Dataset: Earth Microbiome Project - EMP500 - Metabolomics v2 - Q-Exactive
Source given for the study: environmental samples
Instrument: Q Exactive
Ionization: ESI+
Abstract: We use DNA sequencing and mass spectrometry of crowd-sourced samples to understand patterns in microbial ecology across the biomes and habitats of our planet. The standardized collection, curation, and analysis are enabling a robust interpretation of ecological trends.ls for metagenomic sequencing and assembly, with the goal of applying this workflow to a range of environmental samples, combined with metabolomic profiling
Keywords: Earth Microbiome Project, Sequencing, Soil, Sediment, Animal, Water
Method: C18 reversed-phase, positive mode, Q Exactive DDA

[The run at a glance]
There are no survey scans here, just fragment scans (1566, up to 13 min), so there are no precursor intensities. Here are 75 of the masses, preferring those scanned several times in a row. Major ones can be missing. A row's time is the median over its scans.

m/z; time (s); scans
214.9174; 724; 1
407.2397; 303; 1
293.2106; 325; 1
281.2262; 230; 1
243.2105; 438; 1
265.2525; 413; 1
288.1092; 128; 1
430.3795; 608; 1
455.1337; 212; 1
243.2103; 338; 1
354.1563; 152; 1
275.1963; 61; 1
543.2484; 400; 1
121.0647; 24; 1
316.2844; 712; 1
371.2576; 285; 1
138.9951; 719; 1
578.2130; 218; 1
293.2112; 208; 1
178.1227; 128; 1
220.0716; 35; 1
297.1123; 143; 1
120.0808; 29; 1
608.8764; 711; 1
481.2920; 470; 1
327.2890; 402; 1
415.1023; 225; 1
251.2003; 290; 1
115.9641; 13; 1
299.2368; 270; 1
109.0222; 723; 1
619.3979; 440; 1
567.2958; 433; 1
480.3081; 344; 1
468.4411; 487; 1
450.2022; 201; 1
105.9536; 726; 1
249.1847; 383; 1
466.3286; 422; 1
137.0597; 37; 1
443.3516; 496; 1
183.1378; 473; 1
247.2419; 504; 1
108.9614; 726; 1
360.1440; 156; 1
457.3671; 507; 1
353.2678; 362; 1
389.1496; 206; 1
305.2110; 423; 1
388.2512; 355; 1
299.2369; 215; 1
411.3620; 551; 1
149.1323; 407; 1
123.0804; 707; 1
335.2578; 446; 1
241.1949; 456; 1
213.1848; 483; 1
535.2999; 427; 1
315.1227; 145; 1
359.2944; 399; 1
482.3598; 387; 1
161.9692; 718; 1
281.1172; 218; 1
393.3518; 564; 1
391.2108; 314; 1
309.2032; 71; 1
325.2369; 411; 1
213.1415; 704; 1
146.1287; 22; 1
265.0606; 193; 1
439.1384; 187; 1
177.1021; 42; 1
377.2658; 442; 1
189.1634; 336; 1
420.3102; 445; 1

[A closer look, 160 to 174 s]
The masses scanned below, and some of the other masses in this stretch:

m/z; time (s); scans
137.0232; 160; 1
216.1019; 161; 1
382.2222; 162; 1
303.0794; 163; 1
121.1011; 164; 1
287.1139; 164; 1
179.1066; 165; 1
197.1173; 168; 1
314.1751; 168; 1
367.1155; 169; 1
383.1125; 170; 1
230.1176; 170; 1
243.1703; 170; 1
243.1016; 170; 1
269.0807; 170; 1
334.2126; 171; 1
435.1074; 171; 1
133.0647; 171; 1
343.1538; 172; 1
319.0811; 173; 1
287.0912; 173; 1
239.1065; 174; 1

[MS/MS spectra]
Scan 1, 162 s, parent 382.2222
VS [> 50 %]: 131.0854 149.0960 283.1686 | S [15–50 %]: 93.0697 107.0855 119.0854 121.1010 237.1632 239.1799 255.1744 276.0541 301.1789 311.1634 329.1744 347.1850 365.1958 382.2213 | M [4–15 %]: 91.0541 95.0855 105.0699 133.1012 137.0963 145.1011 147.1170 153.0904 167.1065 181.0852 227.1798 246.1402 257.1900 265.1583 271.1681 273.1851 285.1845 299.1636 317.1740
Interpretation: Likely formula C20H28O6 ([M+NH4]+, ion C20H32NO6+).
Assigned peaks: 91.0541 C7H7+; 93.0697 C7H9+; 95.0855 C7H11+; 105.0699 C8H9+; 107.0855 C8H11+; 119.0854 C9H11+; 131.0854 C10H11+; 137.0963 C9H13O+; 145.1011 C11H13+; 149.0960 C10H13O+; 153.0904 C9H13O2+; 167.1065 C10H15O2+; 181.0852 C10H13O3+; 227.1798 C17H23+; 237.1632 C18H21+; 239.1799 C18H23+; 255.1744 C18H23O+; 257.1900 C18H25O+; 265.1583 C19H21O+; 271.1681 C18H23O2+; 273.1851 C18H25O2+; 283.1686 C19H23O2+; 285.1845 C19H25O2+; 299.1636 C19H23O3+; 301.1789 C19H25O3+; 311.1634 C20H23O3+; 317.1740 C19H25O4+; 329.1744 C20H25O4+ loss of 2 H2O + NH3; 347.1850 C20H27O5+ loss of H2O + NH3; 365.1958 C20H29O6+ loss of NH3; 382.2213 precursor
Chance of each structure for C20H28O6 [M+NH4]+: CC1C(=O)C23CC1CCC2C12COC(O)C1C(C)(C)C(O)CC2OC3=O 0.10; not listed 0.90

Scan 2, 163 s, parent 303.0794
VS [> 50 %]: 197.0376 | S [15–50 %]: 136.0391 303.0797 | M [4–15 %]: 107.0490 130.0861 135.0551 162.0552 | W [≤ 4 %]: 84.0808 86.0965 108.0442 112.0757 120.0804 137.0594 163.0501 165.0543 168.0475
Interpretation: Tentative formulas, best first: C15H15N2O3S+ 0.84. The first would be C15H14N2O3S as [M+H]+. Assuming C15H15N2O3S+: fragments: 197.0376 C8H9N2O2S+, 162.0552 C9H8NO2+, 136.0391 C7H6NO2+, 135.0551 C7H7N2O+, 107.0490 C7H7O+. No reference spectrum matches.

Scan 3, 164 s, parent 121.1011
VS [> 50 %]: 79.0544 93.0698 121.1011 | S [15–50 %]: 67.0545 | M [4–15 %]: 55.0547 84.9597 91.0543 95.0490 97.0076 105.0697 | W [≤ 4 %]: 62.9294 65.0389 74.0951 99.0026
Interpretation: Ion formula C9H13+; adduct and structure open.
Assigned peaks: 55.0547 C4H7+ loss of C5H6; 67.0545 C5H7+ loss of C4H6; 79.0544 C6H7+ loss of C3H6; 91.0543 C7H7+ loss of C2H6; 93.0698 C7H9+ loss of C2H4; 105.0697 C8H9+ loss of CH4

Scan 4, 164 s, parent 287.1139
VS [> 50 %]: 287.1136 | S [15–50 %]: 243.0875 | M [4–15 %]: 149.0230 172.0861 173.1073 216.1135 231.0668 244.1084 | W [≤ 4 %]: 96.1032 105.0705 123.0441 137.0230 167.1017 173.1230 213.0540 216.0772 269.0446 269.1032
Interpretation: Tentatively 10-(2-hydroxyethyl)-7,8-dimethylbenzo[g]pteridine-2,4-dione, Cc1cc2nc3c(=O)[nH]c(=O)nc-3n(CCO)c2cc1C (C14H14N4O3, [M+H]+). Likely class: Pteridines and derivatives.
Assigned peaks: 105.0705 C8H9+; 123.0441 C7H7O2+; 137.0230 C7H5O3+; 149.0230 C8H5O3+; 172.0861 C10H10N3+; 173.1073 C11H13N2+; 216.0772 C11H10N3O2+ loss of C3H5NO; 216.1135 C12H14N3O+ loss of C2HNO2; 243.0875 C12H11N4O2+ loss of C2H4O; 244.1084 C13H14N3O2+ loss of HNCO; 269.1032 C14H13N4O2+ loss of H2O; 287.1136 precursor
Chance of each structure for C14H14N4O3 [M+H]+: 10-(2-hydroxyethyl)-7,8-dimethylbenzo[g]pteridine-2,4-dione, Cc1cc2nc3c(=O)[nH]c(=O)nc-3n(CCO)c2cc1C 0.61; not listed 0.39

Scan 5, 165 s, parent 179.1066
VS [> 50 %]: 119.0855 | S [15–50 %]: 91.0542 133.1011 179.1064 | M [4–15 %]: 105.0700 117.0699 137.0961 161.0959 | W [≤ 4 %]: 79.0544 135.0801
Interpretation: Level 3: related to the [M+H-H2O]+ ion of 3-hydroxy-4,6-nonadienoic acid, CCC=CC=CC(O)CC(=O)O, with +C2H2 (+26.0157 Da). 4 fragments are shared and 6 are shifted. Ion formula C11H15O2+. Suggests C2H2 more (two carbons and a double bond). The link is tentative.
Assigned peaks: 79.0544 C6H7+; 91.0542 C7H7+ loss of C4H8O2; 105.0700 C8H9+ loss of C3H6O2; 117.0699 C9H9+ loss of C2H6O2; 119.0855 C9H11+ loss of C2H4O2; 135.0801 C9H11O+ loss of C2H4O; 137.0961 C9H13O+ loss of C2H2O; 161.0959 C11H13O+ loss of H2O; 179.1064 precursor

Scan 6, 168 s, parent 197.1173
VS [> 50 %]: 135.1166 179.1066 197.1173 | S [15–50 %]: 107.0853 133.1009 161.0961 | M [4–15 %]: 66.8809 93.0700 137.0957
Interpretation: Putatively Loliolide (C11H16O3, [M+H]+): CC1(C)CC(O)CC2(C)OC(=O)C=C12. Belongs to Organoheterocyclic compounds > Benzofurans.
Assigned peaks: 93.0700 C7H9+; 107.0853 C8H11+ loss of C3H6O3; 137.0957 C9H13O+ loss of C2H4O2; 161.0961 C11H13O+ loss of 2 H2O; 179.1066 C11H15O2+ loss of H2O; 197.1173 precursor

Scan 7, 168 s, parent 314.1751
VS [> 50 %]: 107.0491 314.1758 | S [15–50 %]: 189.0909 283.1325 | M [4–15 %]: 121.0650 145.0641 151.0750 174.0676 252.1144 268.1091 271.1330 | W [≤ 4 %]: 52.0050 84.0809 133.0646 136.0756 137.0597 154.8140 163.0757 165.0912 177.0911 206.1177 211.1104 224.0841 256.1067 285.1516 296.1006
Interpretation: Level 2: Armepavine | C19H23NO3 | [M+H]+ | COc1cc2c(cc1OC)C(Cc1ccc(O)cc1)N(C)CC2 A positional isomer or stereoisomer could give the same spectrum. Belongs to Isoquinolines and derivatives.
Assigned peaks: 107.0491 C7H7O+ hydroxybenzyl; 121.0650 C8H9O+ methoxybenzyl; 145.0641 C10H9O+; 151.0750 C9H11O2+; 177.0911 C11H13O2+; 189.0909 C12H13O2+; 206.1177 C12H16NO2+ (piece *C1c2cc(OC)c(OC)cc2CCN1C); 252.1144 C17H16O2+•; 268.1091 C17H16O3+•; 271.1330 C17H19O3+ loss of C2H5N; 283.1325 C18H19O3+ loss of CH5N; 314.1758 precursor

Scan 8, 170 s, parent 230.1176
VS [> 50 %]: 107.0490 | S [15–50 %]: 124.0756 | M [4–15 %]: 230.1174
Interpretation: Ion formula C14H16NO2+; adduct and structure open.
Assigned peaks: 107.0490 C7H7O+; 124.0756 C7H10NO+; 230.1174 precursor

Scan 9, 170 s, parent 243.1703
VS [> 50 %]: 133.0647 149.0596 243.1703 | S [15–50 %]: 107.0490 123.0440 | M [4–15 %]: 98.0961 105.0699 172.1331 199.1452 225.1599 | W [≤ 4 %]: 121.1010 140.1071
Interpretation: Best ion formula, uncertain: C12H23N2O3+. Another ion of the same compound would help confirm this.
Assigned peaks: 98.0961 C6H12N+; 105.0699 C8H9+; 107.0490 C7H7O+; 123.0440 C7H7O2+; 133.0647 C9H9O+; 172.1331 C9H18NO2+ loss of C3H5NO; 225.1599 C12H21N2O2+ loss of H2O; 243.1703 precursor

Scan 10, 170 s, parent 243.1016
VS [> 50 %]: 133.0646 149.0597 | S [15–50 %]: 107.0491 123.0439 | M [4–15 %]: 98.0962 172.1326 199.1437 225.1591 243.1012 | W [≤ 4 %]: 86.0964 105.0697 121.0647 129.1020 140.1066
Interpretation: [M+H]+ of C15H14O3. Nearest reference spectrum Equol, Oc1ccc(C2COc3cc(O)ccc3C2)cc1; the fit is partial, so an isomer is as likely. Belongs to Phenylpropanoids and polyketides > Isoflavonoids.
Assigned peaks: 105.0697 C8H9+; 107.0491 C7H7O+; 121.0647 C8H9O+; 123.0439 C7H7O2+; 133.0646 C9H9O+; 149.0597 C9H9O2+ loss of C6H6O; 243.1012 precursor

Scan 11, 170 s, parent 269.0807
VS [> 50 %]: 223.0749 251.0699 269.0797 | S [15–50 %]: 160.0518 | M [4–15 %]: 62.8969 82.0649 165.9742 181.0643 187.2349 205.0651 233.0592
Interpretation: Ion formula C16H13O4+; adduct and structure open.
Assigned peaks: 160.0518 C10H8O2+•; 181.0643 C13H9O+ loss of C3H4O3; 205.0651 C15H9O+ loss of CH2O2 + H2O; 223.0749 C15H11O2+ loss of CH2O2; 233.0592 C16H9O2+ loss of 2 H2O; 251.0699 C16H11O3+ loss of H2O; 269.0797 precursor

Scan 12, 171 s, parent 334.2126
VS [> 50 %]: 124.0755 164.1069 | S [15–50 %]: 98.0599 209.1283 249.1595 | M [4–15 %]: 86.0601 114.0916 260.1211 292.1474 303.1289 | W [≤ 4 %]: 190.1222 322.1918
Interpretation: Likely formula C18H27N3O3 ([M+H]+, ion C18H28N3O3+).
Assigned peaks: 86.0601 C4H8NO+; 98.0599 C5H8NO+; 114.0916 C6H12NO+; 124.0755 C7H10NO+; 164.1069 C10H14NO+; 209.1283 C11H17N2O2+; 249.1595 C14H21N2O2+ loss of C4H7NO
Chance of each structure for C18H27N3O3 [M+H]+: O=C1CCCN1C=CCC(CCN1CCCC1=O)N1CCCC1=O (in silico) 0.07; O=C1CCCN1C1CC(N2CCCC2=O)CC(N2CCCC2=O)C1 (in silico) 0.03; not listed 0.90

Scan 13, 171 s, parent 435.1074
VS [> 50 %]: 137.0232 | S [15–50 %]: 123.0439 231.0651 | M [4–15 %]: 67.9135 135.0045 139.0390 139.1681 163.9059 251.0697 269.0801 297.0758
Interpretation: Best ion formula, uncertain: C24H19O8+.
Assigned peaks: 123.0439 C7H7O2+; 137.0232 C7H5O3+; 139.0390 C7H7O3+; 231.0651 C13H11O4+; 251.0697 C16H11O3+; 269.0801 C16H13O4+; 297.0758 C17H13O5+

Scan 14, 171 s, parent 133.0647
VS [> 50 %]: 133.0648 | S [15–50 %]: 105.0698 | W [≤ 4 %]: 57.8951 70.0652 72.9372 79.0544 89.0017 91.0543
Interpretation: Ion formula C9H9O+; adduct and structure open.
Assigned peaks: 79.0544 C6H7+ loss of C3H2O; 91.0543 C7H7+ loss of C2H2O; 105.0698 C8H9+ loss of CO; 133.0648 precursor

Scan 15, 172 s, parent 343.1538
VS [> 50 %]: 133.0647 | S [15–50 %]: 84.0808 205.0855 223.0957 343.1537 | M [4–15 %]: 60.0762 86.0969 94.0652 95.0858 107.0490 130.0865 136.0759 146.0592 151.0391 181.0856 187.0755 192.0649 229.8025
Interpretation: By mass alone: 136.0759 C8H10NO+, 130.0865 C6H12NO2+, 107.0490 C7H7O+, 95.0858 C7H11+, 94.0652 C6H8N+, 84.0808 C5H10N+. Possible markers: 84.0808 (lysine or pipecolate immonium). Formula: undetermined. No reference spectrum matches.

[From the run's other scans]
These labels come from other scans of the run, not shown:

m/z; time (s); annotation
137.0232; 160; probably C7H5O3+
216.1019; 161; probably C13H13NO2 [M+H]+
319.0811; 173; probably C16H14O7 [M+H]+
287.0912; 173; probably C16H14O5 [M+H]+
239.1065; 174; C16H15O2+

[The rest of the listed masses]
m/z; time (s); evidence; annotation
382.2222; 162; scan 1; probably C20H28O6 [M+NH4]+
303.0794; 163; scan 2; unknown
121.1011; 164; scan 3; C9H13+
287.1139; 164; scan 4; tentatively 10-(2-hydroxyethyl)-7,8-dimethylbenzo[g]pteridine-2,4-dione, C14H14N4O3 [M+H]+
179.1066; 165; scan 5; C11H15O2+
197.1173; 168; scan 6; putatively Loliolide, C11H16O3 [M+H]+
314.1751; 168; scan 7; putatively Armepavine, C19H23NO3 [M+H]+
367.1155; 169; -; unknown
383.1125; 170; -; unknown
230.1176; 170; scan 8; C14H16NO2+
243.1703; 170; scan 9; tentatively C12H23N2O3+
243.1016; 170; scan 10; tentatively Equol or an isomer, C15H14O3 [M+H]+
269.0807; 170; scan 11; C16H13O4+
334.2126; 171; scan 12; probably C18H27N3O3 [M+H]+
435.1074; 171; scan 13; tentatively C24H19O8+
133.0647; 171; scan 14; C9H9O+
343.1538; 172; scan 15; unknown